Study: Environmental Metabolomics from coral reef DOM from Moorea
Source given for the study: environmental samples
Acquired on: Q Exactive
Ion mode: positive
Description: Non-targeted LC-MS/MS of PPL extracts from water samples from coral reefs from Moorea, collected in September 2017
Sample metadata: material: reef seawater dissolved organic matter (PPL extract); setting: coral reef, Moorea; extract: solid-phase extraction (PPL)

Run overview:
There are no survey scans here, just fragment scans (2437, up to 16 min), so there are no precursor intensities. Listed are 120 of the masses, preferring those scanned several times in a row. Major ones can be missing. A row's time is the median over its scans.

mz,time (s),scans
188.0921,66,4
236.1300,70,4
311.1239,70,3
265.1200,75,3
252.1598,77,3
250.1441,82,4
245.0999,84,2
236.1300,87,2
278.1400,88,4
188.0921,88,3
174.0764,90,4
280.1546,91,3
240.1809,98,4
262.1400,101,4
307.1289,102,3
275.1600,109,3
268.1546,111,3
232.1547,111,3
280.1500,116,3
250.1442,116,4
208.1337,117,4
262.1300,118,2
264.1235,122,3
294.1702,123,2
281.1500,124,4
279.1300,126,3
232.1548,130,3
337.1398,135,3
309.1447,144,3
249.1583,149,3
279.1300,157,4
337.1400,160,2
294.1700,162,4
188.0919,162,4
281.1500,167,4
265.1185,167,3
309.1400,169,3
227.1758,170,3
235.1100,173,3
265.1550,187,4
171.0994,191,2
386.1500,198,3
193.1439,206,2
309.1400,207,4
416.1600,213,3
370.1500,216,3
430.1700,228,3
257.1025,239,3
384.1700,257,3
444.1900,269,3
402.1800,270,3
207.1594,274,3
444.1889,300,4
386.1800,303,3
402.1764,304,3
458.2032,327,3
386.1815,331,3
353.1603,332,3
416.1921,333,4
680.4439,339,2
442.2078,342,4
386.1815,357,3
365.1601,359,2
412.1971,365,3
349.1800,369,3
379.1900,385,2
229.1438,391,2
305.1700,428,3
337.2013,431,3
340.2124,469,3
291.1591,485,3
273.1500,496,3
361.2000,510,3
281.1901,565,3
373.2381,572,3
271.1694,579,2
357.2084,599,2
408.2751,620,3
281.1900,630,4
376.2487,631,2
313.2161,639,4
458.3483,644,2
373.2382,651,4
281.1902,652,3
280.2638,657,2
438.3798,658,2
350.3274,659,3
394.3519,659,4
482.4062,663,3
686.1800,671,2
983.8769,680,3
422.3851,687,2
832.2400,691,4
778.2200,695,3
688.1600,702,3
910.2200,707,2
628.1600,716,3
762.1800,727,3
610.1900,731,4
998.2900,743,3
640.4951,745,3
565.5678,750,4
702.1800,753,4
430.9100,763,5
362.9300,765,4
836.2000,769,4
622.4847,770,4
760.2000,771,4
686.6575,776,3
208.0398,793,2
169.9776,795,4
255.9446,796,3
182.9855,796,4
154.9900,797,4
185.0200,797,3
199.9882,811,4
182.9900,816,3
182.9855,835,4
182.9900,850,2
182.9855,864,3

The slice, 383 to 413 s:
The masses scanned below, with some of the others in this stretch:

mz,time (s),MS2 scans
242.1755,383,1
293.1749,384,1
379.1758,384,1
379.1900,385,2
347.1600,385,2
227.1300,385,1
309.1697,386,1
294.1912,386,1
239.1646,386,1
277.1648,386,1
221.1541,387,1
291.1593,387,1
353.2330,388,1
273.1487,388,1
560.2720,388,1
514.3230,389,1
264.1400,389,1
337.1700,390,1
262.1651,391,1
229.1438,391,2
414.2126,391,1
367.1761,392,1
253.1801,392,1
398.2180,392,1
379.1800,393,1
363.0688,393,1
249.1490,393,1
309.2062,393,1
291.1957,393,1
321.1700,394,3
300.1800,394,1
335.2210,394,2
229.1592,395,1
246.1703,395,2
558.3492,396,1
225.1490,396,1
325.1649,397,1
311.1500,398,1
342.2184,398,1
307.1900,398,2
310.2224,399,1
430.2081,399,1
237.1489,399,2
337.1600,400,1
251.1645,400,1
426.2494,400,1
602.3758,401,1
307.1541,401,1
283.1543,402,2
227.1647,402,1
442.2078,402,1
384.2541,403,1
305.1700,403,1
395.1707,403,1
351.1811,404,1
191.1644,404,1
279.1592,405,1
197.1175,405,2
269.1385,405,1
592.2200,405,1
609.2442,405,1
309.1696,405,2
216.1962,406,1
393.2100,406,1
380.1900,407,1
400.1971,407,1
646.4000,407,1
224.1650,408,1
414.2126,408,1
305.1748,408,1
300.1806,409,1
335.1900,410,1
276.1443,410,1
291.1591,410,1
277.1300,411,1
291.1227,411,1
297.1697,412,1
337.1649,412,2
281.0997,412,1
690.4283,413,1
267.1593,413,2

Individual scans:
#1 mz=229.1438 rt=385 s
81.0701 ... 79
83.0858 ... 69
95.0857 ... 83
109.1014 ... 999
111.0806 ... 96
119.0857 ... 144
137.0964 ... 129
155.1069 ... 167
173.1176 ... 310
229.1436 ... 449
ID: Likely formula C12H20O4 ([M+H]+, ion C12H21O4+).
Annotated peaks:
  m/z 81.0701 C6H9+
  m/z 83.0858 C6H11+
  m/z 95.0857 C7H11+
  m/z 109.1014 C8H13+
  m/z 111.0806 C7H11O+
  m/z 119.0857 C9H11+
  m/z 137.0964 C9H13O+ loss of C3H8O3
  m/z 155.1069 C9H15O2+ loss of C3H6O2
  m/z 173.1176 C9H17O3+ loss of C3H4O
  m/z 229.1436 C12H21O4+ (precursor)

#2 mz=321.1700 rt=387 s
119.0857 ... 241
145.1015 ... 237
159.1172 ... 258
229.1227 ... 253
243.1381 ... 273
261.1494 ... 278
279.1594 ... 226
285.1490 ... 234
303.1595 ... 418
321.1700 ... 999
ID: Likely formula C18H24O5 ([M+H]+, ion C18H25O5+).
Annotated peaks:
  m/z 119.0857 C9H11+
  m/z 159.1172 C12H15+
  m/z 229.1227 C15H17O2+ loss of C3H8O3
  m/z 243.1381 C16H19O2+ loss of C2H6O3
  m/z 261.1494 C16H21O3+ loss of C2H4O2
  m/z 279.1594 C16H23O4+ loss of C2H2O
  m/z 285.1490 C18H21O3+ loss of 2 H2O
  m/z 303.1595 C18H23O4+ loss of H2O
  m/z 321.1700 C18H25O5+ (precursor)

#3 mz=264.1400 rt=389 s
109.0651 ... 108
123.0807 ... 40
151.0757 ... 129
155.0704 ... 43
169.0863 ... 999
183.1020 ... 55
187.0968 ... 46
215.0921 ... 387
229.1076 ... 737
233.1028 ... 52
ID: Fragments with one fitting formula: 109.0651 C7H9O+.

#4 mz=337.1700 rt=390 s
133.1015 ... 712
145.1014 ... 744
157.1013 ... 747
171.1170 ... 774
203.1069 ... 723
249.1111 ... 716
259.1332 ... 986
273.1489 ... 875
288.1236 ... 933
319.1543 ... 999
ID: Reads as calcium adduct ion (CaC14H32NO3Cl+).

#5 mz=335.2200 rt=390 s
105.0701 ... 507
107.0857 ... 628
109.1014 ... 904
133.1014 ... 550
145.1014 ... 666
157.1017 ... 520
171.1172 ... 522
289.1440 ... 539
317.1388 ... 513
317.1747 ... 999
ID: Best ion formula, uncertain: C18H32NaO4+. This spectrum alone may not be enough to confirm it.
Annotated peaks:
  m/z 105.0701 C8H9+
  m/z 107.0857 C8H11+
  m/z 109.1014 C8H13+
  m/z 133.1014 C10H13+
  m/z 157.1017 C12H13+
  m/z 171.1172 C13H15+

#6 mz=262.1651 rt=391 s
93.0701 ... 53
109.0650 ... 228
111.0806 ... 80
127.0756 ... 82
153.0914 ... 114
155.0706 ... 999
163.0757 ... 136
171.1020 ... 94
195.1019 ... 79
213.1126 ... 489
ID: Likely formula C12H20O5 ([M+NH4]+, ion C12H24NO5+). Some main peaks are unassigned, so the spectrum may be mixed.

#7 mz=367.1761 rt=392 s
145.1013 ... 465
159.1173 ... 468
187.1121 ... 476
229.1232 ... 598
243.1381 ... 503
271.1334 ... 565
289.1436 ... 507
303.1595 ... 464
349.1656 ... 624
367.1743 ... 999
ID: Likely formula C19H26O7 ([M+H]+, ion C19H27O7+).
Annotated peaks:
  m/z 159.1173 C12H15+
  m/z 187.1121 C13H15O+
  m/z 229.1232 C15H17O2+
  m/z 243.1381 C16H19O2+
  m/z 271.1334 C17H19O3+
  m/z 289.1436 C17H21O4+ loss of C2H6O3
  m/z 303.1595 C18H23O4+ loss of CH2O2 + H2O
  m/z 349.1656 C19H25O6+ loss of H2O
  m/z 367.1743 C19H27O7+ (precursor)

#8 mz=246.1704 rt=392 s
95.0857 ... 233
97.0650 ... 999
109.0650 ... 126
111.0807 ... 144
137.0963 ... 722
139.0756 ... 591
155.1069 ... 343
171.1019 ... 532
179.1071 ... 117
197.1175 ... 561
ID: Elutes with scan 1, and the two masses fit one molecule, C12H20O4, as [M+H]+ there and [M+NH4]+ here. That would make the ion C12H24NO4+.
Annotated peaks:
  m/z 95.0857 C7H11+
  m/z 97.0650 C6H9O+
  m/z 109.0650 C7H9O+
  m/z 111.0807 C7H11O+
  m/z 137.0963 C9H13O+
  m/z 155.1069 C9H15O2+ loss of C3H9NO2
  m/z 171.1019 C9H15O3+ loss of C3H9NO
  m/z 179.1071 C11H15O2+
  m/z 197.1175 C11H17O3+

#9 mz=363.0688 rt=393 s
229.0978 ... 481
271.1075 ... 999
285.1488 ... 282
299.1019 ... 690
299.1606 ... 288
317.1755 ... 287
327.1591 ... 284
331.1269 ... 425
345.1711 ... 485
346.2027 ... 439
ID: Best ion formula, uncertain: C13H19N2O6S2+. This scan alone may not settle the call.

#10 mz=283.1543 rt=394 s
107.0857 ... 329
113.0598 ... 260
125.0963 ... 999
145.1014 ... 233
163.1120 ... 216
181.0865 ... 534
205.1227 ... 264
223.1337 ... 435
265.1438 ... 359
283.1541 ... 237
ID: Composition C15H23O5+; not identified further.
Annotated peaks:
  m/z 107.0857 C8H11+
  m/z 113.0598 C6H9O2+
  m/z 125.0963 C8H13O+
  m/z 163.1120 C11H15O+
  m/z 181.0865 C10H13O3+
  m/z 205.1227 C13H17O2+ loss of C2H6O3
  m/z 223.1337 C13H19O3+ loss of C2H4O2
  m/z 265.1438 C15H21O4+ loss of H2O
  m/z 283.1541 C15H23O5+ (precursor)

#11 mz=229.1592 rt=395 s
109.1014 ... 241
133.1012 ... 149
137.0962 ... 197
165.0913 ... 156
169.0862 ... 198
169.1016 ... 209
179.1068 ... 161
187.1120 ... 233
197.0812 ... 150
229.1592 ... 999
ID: Composition C16H21O+; not identified further.
Annotated peaks:
  m/z 109.1014 C8H13+
  m/z 133.1012 C10H13+ loss of C6H8O
  m/z 137.0962 C9H13O+ loss of C7H8
  m/z 169.1016 C13H13+ loss of C3H8O
  m/z 187.1120 C13H15O+ loss of C3H6
  m/z 229.1592 C16H21O+ (precursor)

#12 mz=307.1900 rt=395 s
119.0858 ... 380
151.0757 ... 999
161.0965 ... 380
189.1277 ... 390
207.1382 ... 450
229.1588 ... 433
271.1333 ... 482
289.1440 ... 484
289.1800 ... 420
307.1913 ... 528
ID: Best ion formula, uncertain: C18H27O4+. This scan alone may not settle the call.
Annotated peaks:
  m/z 119.0858 C9H11+
  m/z 151.0757 C9H11O2+
  m/z 161.0965 C11H13O+
  m/z 189.1277 C13H17O+
  m/z 207.1382 C13H19O2+
  m/z 229.1588 C16H21O+ loss of C2H6O3
  m/z 289.1800 C18H25O3+ loss of H2O
  m/z 307.1913 C18H27O4+ (precursor)

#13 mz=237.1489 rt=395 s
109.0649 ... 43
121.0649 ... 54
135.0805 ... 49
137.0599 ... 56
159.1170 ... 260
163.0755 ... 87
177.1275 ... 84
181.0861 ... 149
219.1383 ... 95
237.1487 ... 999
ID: Likely formula C14H20O3 ([M+H]+, ion C14H21O3+).
Annotated peaks:
  m/z 109.0649 C7H9O+
  m/z 121.0649 C8H9O+
  m/z 135.0805 C9H11O+
  m/z 137.0599 C8H9O2+
  m/z 159.1170 C12H15+ loss of C2H6O3
  m/z 163.0755 C10H11O2+ loss of C4H10O
  m/z 177.1275 C12H17O+ loss of C2H4O2
  m/z 181.0861 C10H13O3+ loss of C4H8
  m/z 219.1383 C14H19O2+ loss of H2O
  m/z 237.1487 C14H21O3+ (precursor)

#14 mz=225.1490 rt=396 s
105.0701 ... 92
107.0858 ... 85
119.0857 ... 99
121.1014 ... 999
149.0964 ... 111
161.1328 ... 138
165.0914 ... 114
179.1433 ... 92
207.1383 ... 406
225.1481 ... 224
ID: Likely formula C13H20O3 ([M+H]+, ion C13H21O3+).
Annotated peaks:
  m/z 105.0701 C8H9+
  m/z 107.0858 C8H11+
  m/z 119.0857 C9H11+
  m/z 121.1014 C9H13+
  m/z 149.0964 C10H13O+ loss of C3H8O2
  m/z 161.1328 C12H17+ loss of CH2O2 + H2O
  m/z 165.0914 C10H13O2+ loss of C3H8O
  m/z 179.1433 C12H19O+ loss of CH2O2
  m/z 207.1383 C13H19O2+ loss of H2O
  m/z 225.1481 C13H21O3+ (precursor)

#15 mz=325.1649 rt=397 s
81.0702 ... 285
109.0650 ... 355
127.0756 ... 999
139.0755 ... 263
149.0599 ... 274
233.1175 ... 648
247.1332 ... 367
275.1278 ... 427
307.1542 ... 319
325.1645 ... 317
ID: Likely formula C17H24O6 ([M+H]+, ion C17H25O6+).
Annotated peaks:
  m/z 81.0702 C6H9+
  m/z 109.0650 C7H9O+
  m/z 127.0756 C7H11O2+
  m/z 139.0755 C8H11O2+
  m/z 149.0599 C9H9O2+
  m/z 233.1175 C14H17O3+ loss of C3H8O3
  m/z 247.1332 C15H19O3+ loss of C2H6O3
  m/z 275.1278 C16H19O4+
  m/z 307.1542 C17H23O5+ loss of H2O
  m/z 325.1645 C17H25O6+ (precursor)

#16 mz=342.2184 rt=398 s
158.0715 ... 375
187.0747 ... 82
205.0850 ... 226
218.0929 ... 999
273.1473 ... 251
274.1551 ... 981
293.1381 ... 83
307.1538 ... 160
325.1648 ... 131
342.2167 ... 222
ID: Losses from the precursor: C5H8 to 274.1551. Candidate ion formulas, none certain: C20H28N3O2+ 0.78. If right, neutral C20H27N3O2, [M+H]+. Under C20H28N3O2+: assigned product ions: 274.1551 C15H20N3O2+, 218.0929 C11H12N3O2+, 158.0715 C9H8N3+.

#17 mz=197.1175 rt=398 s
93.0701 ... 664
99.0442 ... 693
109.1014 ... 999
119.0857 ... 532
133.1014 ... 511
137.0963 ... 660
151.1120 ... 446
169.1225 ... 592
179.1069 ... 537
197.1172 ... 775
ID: Composition C11H17O3+; not identified further.
Annotated peaks:
  m/z 93.0701 C7H9+
  m/z 99.0442 C5H7O2+ loss of C6H10O
  m/z 109.1014 C8H13+ loss of C3H4O3
  m/z 119.0857 C9H11+ loss of C2H6O3
  m/z 133.1014 C10H13+ loss of CH2O2 + H2O
  m/z 137.0963 C9H13O+ loss of C2H4O2
  m/z 151.1120 C10H15O+ loss of CH2O2
  m/z 169.1225 C10H17O2+ loss of CO
  m/z 179.1069 C11H15O2+ loss of H2O
  m/z 197.1172 C11H17O3+ (precursor)

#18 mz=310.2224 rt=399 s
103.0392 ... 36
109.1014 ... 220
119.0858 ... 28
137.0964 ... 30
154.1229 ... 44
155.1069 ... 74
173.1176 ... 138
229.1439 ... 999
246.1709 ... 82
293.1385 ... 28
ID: Likely formula C14H28O6 ([M+NH4]+, ion C14H32NO6+). This scan alone may not settle the call.
Annotated peaks:
  m/z 109.1014 C8H13+
  m/z 154.1229 C9H16NO+
  m/z 155.1069 C9H15O2+
  m/z 229.1439 C12H21O4+
  m/z 246.1709 C12H24NO4+

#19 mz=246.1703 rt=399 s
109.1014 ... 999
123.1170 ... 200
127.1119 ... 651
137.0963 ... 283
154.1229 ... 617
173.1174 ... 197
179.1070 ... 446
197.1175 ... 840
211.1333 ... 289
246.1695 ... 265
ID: This mass peaks at the same time as that of scan 1, and together they fit one molecule, C12H20O4, as [M+H]+ there and [M+NH4]+ here. So this ion is probably C12H24NO4+.
Annotated peaks:
  m/z 109.1014 C8H13+
  m/z 123.1170 C9H15+
  m/z 127.1119 C8H15O+
  m/z 137.0963 C9H13O+
  m/z 154.1229 C9H16NO+ loss of C3H8O3
  m/z 173.1174 C9H17O3+ loss of C3H7NO
  m/z 179.1070 C11H15O2+
  m/z 197.1175 C11H17O3+
  m/z 211.1333 C12H19O3+ loss of H2O + NH3
  m/z 246.1695 C12H24NO4+ (precursor)

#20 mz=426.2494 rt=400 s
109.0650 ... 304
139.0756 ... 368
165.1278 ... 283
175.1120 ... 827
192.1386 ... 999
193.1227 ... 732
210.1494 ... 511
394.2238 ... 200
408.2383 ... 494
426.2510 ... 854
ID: Composition C22H36NO7+; not identified further.
Annotated peaks:
  m/z 109.0650 C7H9O+
  m/z 139.0756 C8H11O2+
  m/z 165.1278 C11H17O+
  m/z 175.1120 C12H15O+
  m/z 192.1386 C12H18NO+
  m/z 193.1227 C12H17O2+
  m/z 210.1494 C12H20NO2+
  m/z 394.2238 C21H32NO6+ loss of CH4O
  m/z 408.2383 C22H34NO6+ loss of H2O
  m/z 426.2510 C22H36NO7+ (precursor)

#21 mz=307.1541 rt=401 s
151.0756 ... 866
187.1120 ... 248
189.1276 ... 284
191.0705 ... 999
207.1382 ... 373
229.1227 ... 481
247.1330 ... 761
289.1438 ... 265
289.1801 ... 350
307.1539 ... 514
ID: Comes out with scan 15, and together they fit one molecule, C17H24O6, as [M+H]+ there and [M+H-H2O]+ here. The ion is then C17H23O5+.
Annotated peaks:
  m/z 151.0756 C9H11O2+
  m/z 187.1120 C13H15O+
  m/z 189.1276 C13H17O+
  m/z 191.0705 C11H11O3+
  m/z 207.1382 C13H19O2+
  m/z 229.1227 C15H17O2+ loss of C2H6O3
  m/z 247.1330 C15H19O3+ loss of C2H4O2
  m/z 289.1438 C17H21O4+ loss of H2O
  m/z 307.1539 C17H23O5+ (precursor)

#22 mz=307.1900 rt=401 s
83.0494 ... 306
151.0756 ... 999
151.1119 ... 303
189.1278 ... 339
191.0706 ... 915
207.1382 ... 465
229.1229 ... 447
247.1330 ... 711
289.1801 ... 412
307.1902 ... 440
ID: Composition C18H27O4+; not identified further.
Annotated peaks:
  m/z 83.0494 C5H7O+
  m/z 151.0756 C9H11O2+
  m/z 151.1119 C10H15O+
  m/z 189.1278 C13H17O+
  m/z 191.0706 C11H11O3+
  m/z 207.1382 C13H19O2+
  m/z 229.1229 C15H17O2+
  m/z 247.1330 C15H19O3+ loss of C3H8O
  m/z 289.1801 C18H25O3+ loss of H2O
  m/z 307.1902 C18H27O4+ (precursor)

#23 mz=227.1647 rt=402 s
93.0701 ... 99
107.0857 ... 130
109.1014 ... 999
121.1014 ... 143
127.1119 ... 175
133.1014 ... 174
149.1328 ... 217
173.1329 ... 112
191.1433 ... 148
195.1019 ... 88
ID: Likely formula C13H22O3 ([M+H]+, ion C13H23O3+).
Annotated peaks:
  m/z 93.0701 C7H9+
  m/z 107.0857 C8H11+
  m/z 109.1014 C8H13+
  m/z 121.1014 C9H13+
  m/z 127.1119 C8H15O+
  m/z 133.1014 C10H13+
  m/z 149.1328 C11H17+ loss of C2H6O3
  m/z 173.1329 C13H17+ loss of 3 H2O
  m/z 191.1433 C13H19O+ loss of 2 H2O

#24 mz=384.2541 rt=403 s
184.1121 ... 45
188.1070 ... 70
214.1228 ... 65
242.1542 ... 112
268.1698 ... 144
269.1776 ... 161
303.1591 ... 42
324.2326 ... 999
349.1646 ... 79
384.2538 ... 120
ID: Composition C24H34NO3+; not identified further.
Annotated peaks:
  m/z 184.1121 C13H14N+
  m/z 188.1070 C12H14NO+
  m/z 214.1228 C14H16NO+
  m/z 242.1542 C16H20NO+
  m/z 268.1698 C18H22NO+
  m/z 269.1776 C18H23NO+•
  m/z 324.2326 C22H30NO+ loss of C2H4O2
  m/z 384.2538 C24H34NO3+ (precursor)

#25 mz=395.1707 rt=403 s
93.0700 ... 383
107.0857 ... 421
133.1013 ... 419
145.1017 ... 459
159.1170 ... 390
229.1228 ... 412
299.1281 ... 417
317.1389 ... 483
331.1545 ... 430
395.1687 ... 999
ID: Likely formula C20H26O8 ([M+H]+, ion C20H27O8+).
Annotated peaks:
  m/z 93.0700 C7H9+
  m/z 107.0857 C8H11+
  m/z 133.1013 C10H13+
  m/z 159.1170 C12H15+
  m/z 229.1228 C15H17O2+
  m/z 299.1281 C18H19O4+
  m/z 317.1389 C18H21O5+ loss of C2H6O3
  m/z 331.1545 C19H23O5+ loss of CH2O2 + H2O
  m/z 395.1687 C20H27O8+ (precursor)

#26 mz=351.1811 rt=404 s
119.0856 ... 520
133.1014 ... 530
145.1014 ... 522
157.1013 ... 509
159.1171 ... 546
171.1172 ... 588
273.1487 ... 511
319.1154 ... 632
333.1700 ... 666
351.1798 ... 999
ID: Likely formula C19H26O6 ([M+H]+, ion C19H27O6+).
Annotated peaks:
  m/z 119.0856 C9H11+
  m/z 133.1014 C10H13+
  m/z 157.1013 C12H13+
  m/z 159.1171 C12H15+
  m/z 171.1172 C13H15+
  m/z 273.1487 C17H21O3+ loss of C2H6O3
  m/z 333.1700 C19H25O5+ loss of H2O
  m/z 351.1798 C19H27O6+ (precursor)

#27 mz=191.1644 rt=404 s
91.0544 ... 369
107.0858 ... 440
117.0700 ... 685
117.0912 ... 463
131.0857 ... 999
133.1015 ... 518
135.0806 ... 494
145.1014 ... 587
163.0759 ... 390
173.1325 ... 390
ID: Likely formula C10H22O3 ([M+H]+, ion C10H23O3+). Some main peaks are unassigned, so the spectrum may be mixed.

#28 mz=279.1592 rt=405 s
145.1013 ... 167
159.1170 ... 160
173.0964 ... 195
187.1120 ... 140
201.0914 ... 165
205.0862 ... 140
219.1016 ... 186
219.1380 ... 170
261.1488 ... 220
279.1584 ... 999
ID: Composition C16H23O4+; not identified further.
Annotated peaks:
  m/z 159.1170 C12H15+
  m/z 173.0964 C12H13O+
  m/z 187.1120 C13H15O+ loss of C3H8O3
  m/z 201.0914 C13H13O2+
  m/z 205.0862 C12H13O3+ loss of C4H10O
  m/z 219.1016 C13H15O3+ loss of C3H8O
  m/z 219.1380 C14H19O2+ loss of C2H4O2
  m/z 261.1488 C16H21O3+ loss of H2O
  m/z 279.1584 C16H23O4+ (precursor)

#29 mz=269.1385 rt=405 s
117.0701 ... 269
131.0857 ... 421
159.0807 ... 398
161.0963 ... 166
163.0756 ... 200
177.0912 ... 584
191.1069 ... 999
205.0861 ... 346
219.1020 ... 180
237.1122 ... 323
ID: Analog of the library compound (COC(=O)C1=CC(O)C23OOC1CC2(C)CCC3C(C)C); mass difference -28.0313, -C2H4. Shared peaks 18, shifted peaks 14. So [M+H]+ of C14H20O5. The scaffold is a hypothesis.
Annotated peaks:
  m/z 117.0701 C9H9+
  m/z 131.0857 C10H11+
  m/z 159.0807 C11H11O+
  m/z 163.0756 C10H11O2+
  m/z 177.0912 C11H13O2+ loss of C3H8O3
  m/z 191.1069 C12H15O2+ loss of C2H6O3
  m/z 205.0861 C12H13O3+
  m/z 219.1020 C13H15O3+
  m/z 237.1122 C13H17O4+ loss of CH4O

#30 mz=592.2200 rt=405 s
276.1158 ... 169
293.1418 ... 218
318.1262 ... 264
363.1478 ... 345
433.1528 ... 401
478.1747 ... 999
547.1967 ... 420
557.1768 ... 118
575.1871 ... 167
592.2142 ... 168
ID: No confident match or formula.

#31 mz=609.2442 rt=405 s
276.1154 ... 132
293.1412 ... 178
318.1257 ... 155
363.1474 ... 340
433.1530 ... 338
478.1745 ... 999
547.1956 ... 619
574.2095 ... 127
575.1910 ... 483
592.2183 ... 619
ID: Losses from the precursor: NH3 to 592.2183. Candidate ion formulas, none certain: C32H37N2O10+ 0.26; C24H41N4O12S+ 0.16.

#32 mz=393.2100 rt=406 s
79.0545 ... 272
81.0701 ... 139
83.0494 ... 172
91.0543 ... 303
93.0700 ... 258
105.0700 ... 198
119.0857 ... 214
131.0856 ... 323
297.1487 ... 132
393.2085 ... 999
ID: Candidate ion formulas, none certain: C22H33O4S+ 0.68; C16H34NaO9+ 0.15. If right, neutral C22H32O4S, [M+H]+. Under C22H33O4S+: assigned ions: 297.1487 C19H21O3+, 131.0856 C10H11+, 119.0857 C9H11+, 105.0700 C8H9+, 93.0700 C7H9+, 91.0543 C7H7+, 83.0494 C5H7O+, 81.0701 C6H9+, 79.0545 C6H7+.

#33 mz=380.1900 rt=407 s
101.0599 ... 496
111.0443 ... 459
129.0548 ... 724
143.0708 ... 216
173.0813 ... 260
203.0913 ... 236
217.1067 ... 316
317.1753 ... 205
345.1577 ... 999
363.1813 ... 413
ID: Likely formula C16H26O9 ([M+NH4]+, ion C16H30NO9+).
Annotated peaks:
  m/z 101.0599 C5H9O2+
  m/z 111.0443 C6H7O2+
  m/z 129.0548 C6H9O3+
  m/z 143.0708 C7H11O3+
  m/z 173.0813 C8H13O4+
  m/z 203.0913 C9H15O5+
  m/z 217.1067 C10H17O5+

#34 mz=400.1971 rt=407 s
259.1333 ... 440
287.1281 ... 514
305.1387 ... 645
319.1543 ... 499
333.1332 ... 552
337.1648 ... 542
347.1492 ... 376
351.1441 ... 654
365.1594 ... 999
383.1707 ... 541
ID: Composition C19H30NO8+; not identified further.
Annotated peaks:
  m/z 259.1333 C16H19O3+
  m/z 287.1281 C17H19O4+
  m/z 305.1387 C17H21O5+
  m/z 319.1543 C18H23O5+
  m/z 333.1332 C18H21O6+
  m/z 337.1648 C18H25O6+ loss of CH5NO2
  m/z 347.1492 C19H23O6+ loss of 2 H2O + NH3
  m/z 351.1441 C18H23O7+
  m/z 365.1594 C19H25O7+ loss of H2O + NH3
  m/z 383.1707 C19H27O8+ loss of NH3

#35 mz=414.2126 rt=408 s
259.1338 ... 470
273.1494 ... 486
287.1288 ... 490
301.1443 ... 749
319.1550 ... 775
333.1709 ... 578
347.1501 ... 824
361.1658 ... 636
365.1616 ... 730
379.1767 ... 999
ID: Likely formula C20H28O8 ([M+NH4]+, ion C20H32NO8+).
Annotated peaks:
  m/z 273.1494 C17H21O3+
  m/z 287.1288 C17H19O4+
  m/z 301.1443 C18H21O4+
  m/z 319.1550 C18H23O5+
  m/z 333.1709 C19H25O5+
  m/z 347.1501 C19H23O6+
  m/z 361.1658 C20H25O6+ loss of 2 H2O + NH3
  m/z 379.1767 C20H27O7+ loss of H2O + NH3

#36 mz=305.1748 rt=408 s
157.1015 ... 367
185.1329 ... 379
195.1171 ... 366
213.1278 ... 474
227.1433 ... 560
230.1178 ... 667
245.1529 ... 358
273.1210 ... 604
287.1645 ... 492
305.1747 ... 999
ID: Composition C18H25O4+; not identified further.
Annotated peaks:
  m/z 157.1015 C12H13+
  m/z 185.1329 C14H17+
  m/z 195.1171 C15H15+
  m/z 213.1278 C15H17O+ loss of C3H8O3
  m/z 227.1433 C16H19O+ loss of C2H6O3
  m/z 287.1645 C18H23O3+ loss of H2O
  m/z 305.1747 C18H25O4+ (precursor)

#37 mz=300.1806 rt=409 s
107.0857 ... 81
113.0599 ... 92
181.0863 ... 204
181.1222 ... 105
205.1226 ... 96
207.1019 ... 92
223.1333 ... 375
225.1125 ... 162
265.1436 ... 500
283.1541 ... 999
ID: Likely formula C15H22O5 ([M+NH4]+, ion C15H26NO5+).
Annotated peaks:
  m/z 107.0857 C8H11+
  m/z 113.0599 C6H9O2+
  m/z 181.0863 C10H13O3+
  m/z 181.1222 C11H17O2+
  m/z 205.1226 C13H17O2+
  m/z 207.1019 C12H15O3+
  m/z 223.1333 C13H19O3+ loss of C2H7NO2
  m/z 225.1125 C12H17O4+ loss of C3H9NO
  m/z 265.1436 C15H21O4+ loss of H2O + NH3
  m/z 283.1541 C15H23O5+ loss of NH3

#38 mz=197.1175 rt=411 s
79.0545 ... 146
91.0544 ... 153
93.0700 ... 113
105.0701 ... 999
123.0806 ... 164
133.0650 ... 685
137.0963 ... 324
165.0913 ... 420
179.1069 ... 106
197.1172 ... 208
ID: Composition C11H17O3+; not identified further.
Annotated peaks:
  m/z 79.0545 C6H7+
  m/z 91.0544 C7H7+
  m/z 93.0700 C7H9+
  m/z 105.0701 C8H9+ loss of C3H8O3
  m/z 123.0806 C8H11O+ loss of C3H6O2
  m/z 133.0650 C9H9O+
  m/z 137.0963 C9H13O+ loss of C2H4O2
  m/z 165.0913 C10H13O2+ loss of CH4O
  m/z 179.1069 C11H15O2+ loss of H2O
  m/z 197.1172 C11H17O3+ (precursor)

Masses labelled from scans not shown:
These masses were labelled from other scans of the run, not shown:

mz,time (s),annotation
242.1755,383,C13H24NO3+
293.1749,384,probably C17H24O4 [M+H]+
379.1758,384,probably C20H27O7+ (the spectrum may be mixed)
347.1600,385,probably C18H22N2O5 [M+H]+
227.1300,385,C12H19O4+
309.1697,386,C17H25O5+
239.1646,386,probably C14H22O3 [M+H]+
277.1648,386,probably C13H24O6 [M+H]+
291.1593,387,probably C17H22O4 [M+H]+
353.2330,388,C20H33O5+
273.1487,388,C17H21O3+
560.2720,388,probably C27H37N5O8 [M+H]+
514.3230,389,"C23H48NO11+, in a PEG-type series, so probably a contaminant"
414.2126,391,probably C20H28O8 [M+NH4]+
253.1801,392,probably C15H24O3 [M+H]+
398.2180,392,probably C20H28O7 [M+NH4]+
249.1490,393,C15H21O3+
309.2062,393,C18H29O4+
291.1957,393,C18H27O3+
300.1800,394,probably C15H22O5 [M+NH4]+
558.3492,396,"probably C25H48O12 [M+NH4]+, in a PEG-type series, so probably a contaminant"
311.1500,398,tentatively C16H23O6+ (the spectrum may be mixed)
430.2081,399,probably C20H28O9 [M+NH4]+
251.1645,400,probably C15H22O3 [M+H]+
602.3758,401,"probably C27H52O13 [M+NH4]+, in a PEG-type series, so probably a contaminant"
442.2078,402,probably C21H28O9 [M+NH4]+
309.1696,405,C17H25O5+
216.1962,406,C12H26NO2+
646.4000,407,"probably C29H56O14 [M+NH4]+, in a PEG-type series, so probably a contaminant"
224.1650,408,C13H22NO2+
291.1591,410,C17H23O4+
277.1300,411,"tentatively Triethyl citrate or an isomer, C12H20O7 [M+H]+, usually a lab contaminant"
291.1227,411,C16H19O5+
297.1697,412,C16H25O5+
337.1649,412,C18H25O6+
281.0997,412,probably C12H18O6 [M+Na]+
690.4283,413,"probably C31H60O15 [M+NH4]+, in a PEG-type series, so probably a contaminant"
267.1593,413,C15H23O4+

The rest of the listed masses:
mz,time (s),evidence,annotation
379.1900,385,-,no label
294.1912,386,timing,probably [M+NH4]+ of the molecule that gives 277.1648 (C13H24O6)
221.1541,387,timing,probably [M+H-H2O]+ of the molecule that gives 239.1646 (C14H22O3)
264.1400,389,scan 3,no label
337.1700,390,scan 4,probably a calcium adduct ion
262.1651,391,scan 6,probably C12H20O5 [M+NH4]+ (the spectrum may be mixed)
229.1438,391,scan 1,probably C12H20O4 [M+H]+
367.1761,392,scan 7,probably C19H26O7 [M+H]+
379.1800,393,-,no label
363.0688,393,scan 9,tentatively C13H19N2O6S2+
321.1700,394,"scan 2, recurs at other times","probably C18H24O5 [M+H]+ (perhaps background, or a peak's tail)"
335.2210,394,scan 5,tentatively C18H32NaO4+
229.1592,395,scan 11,C16H21O+
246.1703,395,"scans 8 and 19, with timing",probably [M+NH4]+ of the molecule that gives 229.1438 (C12H20O4)
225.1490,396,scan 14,probably C13H20O3 [M+H]+
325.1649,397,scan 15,probably C17H24O6 [M+H]+
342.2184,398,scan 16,no label
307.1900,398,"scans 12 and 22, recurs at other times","tentatively C18H27O4+ (perhaps background, or a peak's tail)"
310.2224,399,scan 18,probably C14H28O6 [M+NH4]+
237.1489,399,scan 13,probably C14H20O3 [M+H]+
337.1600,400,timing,probably [M+2Na-H]+ of the molecule that gives 310.2224 (C14H28O6)
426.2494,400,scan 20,C22H36NO7+
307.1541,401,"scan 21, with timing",probably [M+H-H2O]+ of the molecule that gives 325.1649 (C17H24O6)
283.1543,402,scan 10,C15H23O5+
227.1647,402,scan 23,probably C13H22O3 [M+H]+
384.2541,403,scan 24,C24H34NO3+
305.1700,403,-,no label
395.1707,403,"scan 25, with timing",probably [M+H-H2O]+ of the molecule that gives 430.2081 (C20H28O9)
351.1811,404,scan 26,probably C19H26O6 [M+H]+
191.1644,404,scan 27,probably C10H22O3 [M+H]+ (the spectrum may be mixed)
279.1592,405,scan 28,C16H23O4+
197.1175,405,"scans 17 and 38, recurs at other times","C11H17O3+ (perhaps background, or a peak's tail)"
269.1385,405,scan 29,probably C14H20O5 [M+H]+
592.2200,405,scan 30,no label
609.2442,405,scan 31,no label
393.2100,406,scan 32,no label
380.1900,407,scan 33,probably C16H26O9 [M+NH4]+
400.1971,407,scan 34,C19H30NO8+
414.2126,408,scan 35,probably C20H28O8 [M+NH4]+
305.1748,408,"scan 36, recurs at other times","C18H25O4+ (perhaps background, or a peak's tail)"
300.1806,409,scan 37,probably C15H22O5 [M+NH4]+
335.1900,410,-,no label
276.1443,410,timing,probably [M+NH4]+ of the molecule that gives 281.0997 (C12H18O6)

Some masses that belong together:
- At 386 s, 2 masses probably come from one molecule, C14H22O3: 239.1646 [M+H]+ and 221.1541 [M+H-H2O]+.
- At 386 s, 2 masses probably come from one molecule, C13H24O6: 277.1648 [M+H]+ and 294.1912 [M+NH4]+.
- At 391 s, 2 masses probably come from one molecule, C12H20O4: 229.1438 [M+H]+ and 246.1703 [M+NH4]+.
- At 397 s, 2 masses probably come from one molecule, C17H24O6: 325.1649 [M+H]+ and 307.1541 [M+H-H2O]+.
- At 399 s, 2 masses probably come from one molecule, C14H28O6: 310.2224 [M+NH4]+ and 337.1600 [M+2Na-H]+.
- At 399 s, 2 masses probably come from one molecule, C20H28O9: 430.2081 [M+NH4]+ and 395.1707 [M+H-H2O]+.
- At 412 s, 2 masses probably come from one molecule, C12H18O6: 281.0997 [M+Na]+ and 276.1443 [M+NH4]+.